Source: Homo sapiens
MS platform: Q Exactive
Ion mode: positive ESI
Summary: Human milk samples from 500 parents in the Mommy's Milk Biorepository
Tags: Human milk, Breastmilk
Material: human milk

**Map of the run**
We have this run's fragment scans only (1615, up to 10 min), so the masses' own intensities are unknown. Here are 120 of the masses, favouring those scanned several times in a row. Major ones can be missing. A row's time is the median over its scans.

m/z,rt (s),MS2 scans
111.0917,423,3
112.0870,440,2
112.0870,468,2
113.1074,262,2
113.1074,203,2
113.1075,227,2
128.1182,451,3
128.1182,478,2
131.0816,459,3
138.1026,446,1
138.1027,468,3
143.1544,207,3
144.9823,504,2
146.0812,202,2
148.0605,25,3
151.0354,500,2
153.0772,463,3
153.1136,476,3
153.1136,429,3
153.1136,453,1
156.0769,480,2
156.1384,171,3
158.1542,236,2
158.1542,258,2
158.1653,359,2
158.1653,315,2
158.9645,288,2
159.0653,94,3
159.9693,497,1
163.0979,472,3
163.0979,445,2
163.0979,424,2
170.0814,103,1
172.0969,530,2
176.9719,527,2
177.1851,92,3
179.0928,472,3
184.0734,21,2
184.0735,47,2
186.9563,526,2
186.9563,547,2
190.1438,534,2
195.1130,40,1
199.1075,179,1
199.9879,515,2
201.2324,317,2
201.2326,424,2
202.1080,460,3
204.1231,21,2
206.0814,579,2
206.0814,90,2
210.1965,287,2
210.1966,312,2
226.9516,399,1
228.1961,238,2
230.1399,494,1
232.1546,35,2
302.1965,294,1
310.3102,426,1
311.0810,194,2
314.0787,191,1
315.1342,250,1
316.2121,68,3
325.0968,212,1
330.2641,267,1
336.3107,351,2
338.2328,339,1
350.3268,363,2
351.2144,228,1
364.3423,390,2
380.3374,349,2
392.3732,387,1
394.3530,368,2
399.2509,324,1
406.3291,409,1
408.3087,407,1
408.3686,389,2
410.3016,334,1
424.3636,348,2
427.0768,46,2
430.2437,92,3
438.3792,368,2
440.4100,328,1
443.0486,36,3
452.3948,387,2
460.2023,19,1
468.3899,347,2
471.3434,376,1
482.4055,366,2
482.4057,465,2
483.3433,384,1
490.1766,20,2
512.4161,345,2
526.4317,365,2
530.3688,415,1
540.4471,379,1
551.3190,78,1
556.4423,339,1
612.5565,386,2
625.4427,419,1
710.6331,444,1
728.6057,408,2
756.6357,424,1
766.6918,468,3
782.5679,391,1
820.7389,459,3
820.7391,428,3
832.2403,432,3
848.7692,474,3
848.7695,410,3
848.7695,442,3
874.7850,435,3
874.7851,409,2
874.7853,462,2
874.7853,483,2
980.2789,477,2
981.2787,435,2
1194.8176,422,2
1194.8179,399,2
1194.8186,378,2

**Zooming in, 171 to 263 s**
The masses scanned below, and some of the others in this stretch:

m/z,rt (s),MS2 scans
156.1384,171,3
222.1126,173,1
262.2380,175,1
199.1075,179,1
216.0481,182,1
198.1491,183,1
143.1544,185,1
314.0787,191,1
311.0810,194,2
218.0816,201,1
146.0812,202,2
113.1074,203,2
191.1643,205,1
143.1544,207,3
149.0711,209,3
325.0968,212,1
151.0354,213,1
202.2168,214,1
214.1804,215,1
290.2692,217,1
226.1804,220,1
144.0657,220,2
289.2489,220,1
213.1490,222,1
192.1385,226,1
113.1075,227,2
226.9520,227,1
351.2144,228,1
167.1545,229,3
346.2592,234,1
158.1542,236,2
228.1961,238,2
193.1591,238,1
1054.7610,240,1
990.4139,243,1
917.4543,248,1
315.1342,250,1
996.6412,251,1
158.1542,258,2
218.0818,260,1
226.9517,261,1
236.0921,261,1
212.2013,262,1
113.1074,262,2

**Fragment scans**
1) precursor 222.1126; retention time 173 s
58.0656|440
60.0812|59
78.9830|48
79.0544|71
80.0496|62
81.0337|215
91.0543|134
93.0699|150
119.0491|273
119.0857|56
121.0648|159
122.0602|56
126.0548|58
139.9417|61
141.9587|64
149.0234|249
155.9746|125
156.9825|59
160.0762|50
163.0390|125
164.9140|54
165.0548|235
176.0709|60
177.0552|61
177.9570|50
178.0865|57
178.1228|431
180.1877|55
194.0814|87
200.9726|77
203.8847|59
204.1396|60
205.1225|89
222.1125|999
Ion C12H16NO3+, likely [M+H]+ of C12H15NO3; structure open. Estimated probability 0.84.
Peaks:
222.1125 precursor
194.0814 C10H12NO3+ loss of C2H4
178.1228 C11H16NO+ loss of CO2
178.0865 C10H12NO2+ loss of C2H4O
177.0552 C10H9O3+ loss of C2H7N
176.0709 C10H10NO2+ loss of C2H6O
165.0548 C9H9O3+ loss of C3H7N
163.0390 C9H7O3+ loss of C3H9N
160.0762 C10H10NO+ loss of C2H6O2
149.0234 C8H5O3+ loss of C4H11N
126.0548 C6H8NO2+ loss of C6H8O
122.0602 C7H8NO+
121.0648 C8H9O+
119.0857 C9H11+
119.0491 C8H7O+
93.0699 C7H9+
91.0543 C7H7+
81.0337 C5H5O+
80.0496 C5H6N+
79.0544 C6H7+
60.0812 C3H10N+
58.0656 C3H8N+

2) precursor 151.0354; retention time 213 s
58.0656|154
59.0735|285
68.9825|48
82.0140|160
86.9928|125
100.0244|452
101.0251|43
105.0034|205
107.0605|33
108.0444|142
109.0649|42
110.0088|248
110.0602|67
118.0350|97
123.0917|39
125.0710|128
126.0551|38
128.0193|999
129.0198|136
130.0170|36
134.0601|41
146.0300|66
Reads as magnesium adduct ion (MgC5H7N2O2+). A better scan would help confirm this. Estimated probability 0.77.

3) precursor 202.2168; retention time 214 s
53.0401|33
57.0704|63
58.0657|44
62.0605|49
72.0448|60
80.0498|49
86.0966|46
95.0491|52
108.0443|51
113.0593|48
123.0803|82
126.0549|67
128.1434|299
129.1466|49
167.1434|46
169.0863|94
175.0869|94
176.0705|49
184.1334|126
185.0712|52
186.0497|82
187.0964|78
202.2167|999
Ion C12H28NO+, likely [M+H]+ of C12H27NO; structure open.

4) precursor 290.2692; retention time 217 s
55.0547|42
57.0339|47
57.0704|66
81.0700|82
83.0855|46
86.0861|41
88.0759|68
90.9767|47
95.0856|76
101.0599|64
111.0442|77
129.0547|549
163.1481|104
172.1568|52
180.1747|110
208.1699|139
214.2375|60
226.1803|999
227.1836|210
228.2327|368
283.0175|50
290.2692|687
Ion formula probably C16H36NO3+.

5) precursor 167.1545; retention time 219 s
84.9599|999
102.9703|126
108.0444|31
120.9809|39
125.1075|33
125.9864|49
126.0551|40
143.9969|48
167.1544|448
Ion formula probably C10H19N2+. Another ion of the same compound would help confirm this. Much of the strong signal is not assigned to this ion.

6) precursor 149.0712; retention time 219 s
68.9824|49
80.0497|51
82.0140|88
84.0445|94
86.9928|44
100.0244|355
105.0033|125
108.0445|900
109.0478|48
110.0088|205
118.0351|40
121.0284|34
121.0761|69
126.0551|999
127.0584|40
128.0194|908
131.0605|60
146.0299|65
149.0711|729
Ion formula probably C8H9N2O+. Much of the strong signal is not assigned to this ion.

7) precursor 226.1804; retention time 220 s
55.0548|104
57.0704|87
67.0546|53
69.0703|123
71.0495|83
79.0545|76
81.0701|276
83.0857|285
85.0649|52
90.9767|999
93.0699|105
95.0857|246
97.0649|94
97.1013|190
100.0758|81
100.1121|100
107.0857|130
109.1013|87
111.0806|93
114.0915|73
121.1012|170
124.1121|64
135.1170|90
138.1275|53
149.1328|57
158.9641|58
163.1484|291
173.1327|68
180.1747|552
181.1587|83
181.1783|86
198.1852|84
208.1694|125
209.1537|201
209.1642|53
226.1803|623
Ion formula probably C13H24NO2+. May be an in-source fragment. Estimated probability 0.88.
Peaks:
226.1803 precursor
209.1537 C13H21O2+ loss of NH3
208.1694 C13H22NO+ loss of H2O
198.1852 C12H24NO+ loss of CO
181.1587 C12H21O+ loss of CH3NO
180.1747 C12H22N+ loss of CH2O2
173.1327 C13H17+ loss of 2 H2O + NH3
163.1484 C12H19+ loss of CH5NO2
149.1328 C11H17+ loss of C2H7NO2
138.1275 C9H16N+ loss of C4H8O2
135.1170 C10H15+ loss of C3H9NO2
124.1121 C8H14N+
121.1012 C9H13+
114.0915 C6H12NO+
111.0806 C7H11O+
109.1013 C8H13+
107.0857 C8H11+
100.1121 C6H14N+
100.0758 C5H10NO+
97.1013 C7H13+
97.0649 C6H9O+
95.0857 C7H11+
93.0699 C7H9+
85.0649 C5H9O+
83.0857 C6H11+
81.0701 C6H9+
79.0545 C6H7+
71.0495 C4H7O+
69.0703 C5H9+
67.0546 C5H7+
57.0704 C4H9+
55.0548 C4H7+

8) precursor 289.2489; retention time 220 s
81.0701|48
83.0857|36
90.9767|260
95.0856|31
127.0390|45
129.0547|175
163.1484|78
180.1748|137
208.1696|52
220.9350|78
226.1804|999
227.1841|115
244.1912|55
Ion formula probably C15H33N2O3+. Estimated probability 0.61.
Peaks:
244.1912 C13H26NO3+ loss of C2H7N
226.1804 C13H24NO2+
208.1696 C13H22NO+
180.1748 C12H22N+
163.1484 C12H19+
129.0547 C6H9O3+
127.0390 C6H7O3+
81.0701 C6H9+

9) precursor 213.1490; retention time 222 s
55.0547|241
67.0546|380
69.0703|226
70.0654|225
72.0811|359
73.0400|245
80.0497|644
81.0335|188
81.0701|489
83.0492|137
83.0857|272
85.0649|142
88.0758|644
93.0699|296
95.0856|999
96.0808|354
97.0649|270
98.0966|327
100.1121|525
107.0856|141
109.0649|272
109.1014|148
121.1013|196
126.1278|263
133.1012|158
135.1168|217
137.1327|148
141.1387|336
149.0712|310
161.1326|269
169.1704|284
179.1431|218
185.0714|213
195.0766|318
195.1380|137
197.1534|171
Mass differences fit H2O to 195.1380. Low-mass fragments fit 161.1326 C12H17+, 141.1387 C8H17N2+, 137.1327 C10H17+, 135.1168 C10H15+, 121.1013 C9H13+, 109.1014 C8H13+, 109.0649 C7H9O+, 107.0856 C8H11+, 97.0649 C6H9O+, 95.0856 C7H11+, 93.0699 C7H9+, 85.0649 C5H9O+, 83.0857 C6H11+, 83.0492 C5H7O+, 81.0701 C6H9+, 81.0335 C5H5O+, 69.0703 C5H9+, 67.0546 C5H7+, 55.0547 C4H7+.

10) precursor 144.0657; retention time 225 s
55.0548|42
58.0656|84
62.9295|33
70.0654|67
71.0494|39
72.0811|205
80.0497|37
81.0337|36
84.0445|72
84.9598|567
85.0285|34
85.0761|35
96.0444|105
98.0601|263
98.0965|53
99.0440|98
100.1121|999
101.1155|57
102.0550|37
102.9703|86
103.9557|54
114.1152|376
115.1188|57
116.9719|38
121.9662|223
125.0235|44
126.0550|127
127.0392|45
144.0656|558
Ion formula C6H10NO3+; adduct and structure open. Another ion of the same compound would help confirm this. Much of the strong signal is not assigned to this ion.

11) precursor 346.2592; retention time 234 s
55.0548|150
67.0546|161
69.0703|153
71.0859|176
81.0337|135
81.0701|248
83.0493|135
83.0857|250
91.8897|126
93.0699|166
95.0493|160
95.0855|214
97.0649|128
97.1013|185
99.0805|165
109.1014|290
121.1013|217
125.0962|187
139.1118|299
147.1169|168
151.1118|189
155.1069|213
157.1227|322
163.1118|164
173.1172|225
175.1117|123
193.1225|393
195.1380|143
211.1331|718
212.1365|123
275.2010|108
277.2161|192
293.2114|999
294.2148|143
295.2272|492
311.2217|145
Ion C18H36NO5+, likely [M+NH4]+ of C18H32O5; structure open. Estimated probability 0.96.
Peaks:
311.2217 C18H31O4+ loss of H2O + NH3
293.2114 C18H29O3+ loss of 2 H2O + NH3
275.2010 C18H27O2+
175.1117 C12H15O+
173.1172 C9H17O3+
163.1118 C11H15O+
157.1227 C9H17O2+
155.1069 C9H15O2+
151.1118 C10H15O+
147.1169 C11H15+
139.1118 C9H15O+
125.0962 C8H13O+
121.1013 C9H13+
109.1014 C8H13+
99.0805 C6H11O+
97.1013 C7H13+
97.0649 C6H9O+
95.0855 C7H11+
95.0493 C6H7O+
93.0699 C7H9+
83.0857 C6H11+
83.0493 C5H7O+
81.0701 C6H9+
81.0337 C5H5O+
71.0859 C5H11+
69.0703 C5H9+
67.0546 C5H7+
55.0548 C4H7+

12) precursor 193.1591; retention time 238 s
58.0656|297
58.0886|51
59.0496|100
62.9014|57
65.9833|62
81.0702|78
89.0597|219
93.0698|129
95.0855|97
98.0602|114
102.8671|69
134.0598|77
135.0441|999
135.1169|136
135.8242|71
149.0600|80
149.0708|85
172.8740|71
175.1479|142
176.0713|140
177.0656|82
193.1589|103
Ion formula C13H21O+; adduct and structure open. A better scan would help confirm this. Much of the strong signal is not assigned to this ion.

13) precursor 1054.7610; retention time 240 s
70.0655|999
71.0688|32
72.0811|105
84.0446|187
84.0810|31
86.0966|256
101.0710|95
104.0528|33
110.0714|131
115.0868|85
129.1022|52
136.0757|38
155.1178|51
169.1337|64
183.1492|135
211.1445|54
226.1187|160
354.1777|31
Low-mass fragments fit 169.1337 C9H17N2O+, 155.1178 C8H15N2O+, 129.1022 C6H13N2O+, 115.0868 C5H11N2O+, 110.0714 C5H8N3+, 101.0710 C4H9N2O+, 86.0966 C5H12N+, 84.0446 C4H6NO+, 72.0811 C4H10N+, 70.0655 C4H8N+. Commonly read as 86.0966 (leucine or isoleucine immonium), 84.0446 (glutamate or glutamine fragment), 70.0655 (proline immonium), though other structures fit.

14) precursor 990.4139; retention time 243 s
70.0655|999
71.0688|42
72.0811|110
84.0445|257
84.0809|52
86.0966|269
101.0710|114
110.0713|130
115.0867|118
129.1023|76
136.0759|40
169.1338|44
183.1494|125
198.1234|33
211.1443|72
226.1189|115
Low-mass fragments fit 129.1023 C6H13N2O+, 115.0867 C5H11N2O+, 110.0713 C5H8N3+, 101.0710 C4H9N2O+, 86.0966 C5H12N+, 84.0809 C5H10N+, 84.0445 C4H6NO+, 72.0811 C4H10N+, 70.0655 C4H8N+. Commonly read as 86.0966 (leucine or isoleucine immonium), 84.0445 (glutamate or glutamine fragment), 70.0655 (proline immonium), though other structures fit.

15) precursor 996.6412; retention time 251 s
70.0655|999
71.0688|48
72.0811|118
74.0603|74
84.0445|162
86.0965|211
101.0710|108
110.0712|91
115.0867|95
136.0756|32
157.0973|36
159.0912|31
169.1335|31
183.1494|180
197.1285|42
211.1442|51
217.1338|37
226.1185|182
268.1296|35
Low-mass fragments fit 115.0867 C5H11N2O+, 110.0712 C5H8N3+, 101.0710 C4H9N2O+, 86.0965 C5H12N+, 84.0445 C4H6NO+, 74.0603 C3H8NO+, 72.0811 C4H10N+, 70.0655 C4H8N+. Commonly read as 86.0965 (leucine or isoleucine immonium), 84.0445 (glutamate or glutamine fragment), 70.0655 (proline immonium), though other structures fit.

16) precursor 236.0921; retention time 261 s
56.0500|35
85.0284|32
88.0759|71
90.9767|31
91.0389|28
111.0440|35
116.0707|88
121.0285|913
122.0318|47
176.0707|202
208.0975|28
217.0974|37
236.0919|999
Ion formula C12H14NO4+; adduct and structure open. Estimated probability 0.99.
Peaks:
236.0919 precursor
176.0707 C10H10NO2+ loss of C2H4O2
121.0285 C7H5O2+
116.0707 C5H10NO2+
88.0759 C4H10NO+

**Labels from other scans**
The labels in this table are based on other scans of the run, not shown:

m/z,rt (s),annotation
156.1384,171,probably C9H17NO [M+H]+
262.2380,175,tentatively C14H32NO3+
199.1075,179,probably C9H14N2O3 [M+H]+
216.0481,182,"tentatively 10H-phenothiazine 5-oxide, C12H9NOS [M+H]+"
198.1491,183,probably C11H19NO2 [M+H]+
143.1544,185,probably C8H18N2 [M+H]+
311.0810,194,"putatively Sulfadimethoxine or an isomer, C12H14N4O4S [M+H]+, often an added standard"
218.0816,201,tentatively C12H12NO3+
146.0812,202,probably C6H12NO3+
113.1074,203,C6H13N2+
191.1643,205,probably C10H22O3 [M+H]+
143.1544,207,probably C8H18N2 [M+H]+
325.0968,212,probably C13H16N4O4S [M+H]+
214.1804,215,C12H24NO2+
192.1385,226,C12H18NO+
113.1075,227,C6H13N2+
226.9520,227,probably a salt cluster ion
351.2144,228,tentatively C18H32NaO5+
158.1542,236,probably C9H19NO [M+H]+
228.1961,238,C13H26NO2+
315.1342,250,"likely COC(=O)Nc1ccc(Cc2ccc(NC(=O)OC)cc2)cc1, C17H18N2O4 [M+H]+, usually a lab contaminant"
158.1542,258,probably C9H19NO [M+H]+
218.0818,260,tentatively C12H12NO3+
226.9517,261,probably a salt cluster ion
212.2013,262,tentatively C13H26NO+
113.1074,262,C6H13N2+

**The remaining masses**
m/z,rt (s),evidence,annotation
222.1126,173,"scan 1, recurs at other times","probably C12H15NO3 [M+H]+ (perhaps background, or a peak's tail)"
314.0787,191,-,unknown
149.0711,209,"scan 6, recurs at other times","tentatively C8H9N2O+ (the spectrum may be mixed) (perhaps background, or a peak's tail)"
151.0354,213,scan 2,probably a magnesium adduct ion
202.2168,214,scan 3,probably C12H27NO [M+H]+
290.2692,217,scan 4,tentatively C16H36NO3+
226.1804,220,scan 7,tentatively C13H24NO2+
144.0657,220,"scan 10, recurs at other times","probably C6H10NO3+ (the spectrum may be mixed) (perhaps background, or a peak's tail)"
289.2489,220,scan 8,tentatively C15H33N2O3+
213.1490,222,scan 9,unknown
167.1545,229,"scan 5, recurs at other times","tentatively C10H19N2+ (the spectrum may be mixed) (perhaps background, or a peak's tail)"
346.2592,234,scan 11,probably C18H32O5 [M+NH4]+
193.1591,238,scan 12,probably C13H21O+ (the spectrum may be mixed)
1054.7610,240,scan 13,unknown
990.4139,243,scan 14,unknown
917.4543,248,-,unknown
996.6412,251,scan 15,unknown
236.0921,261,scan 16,C12H14NO4+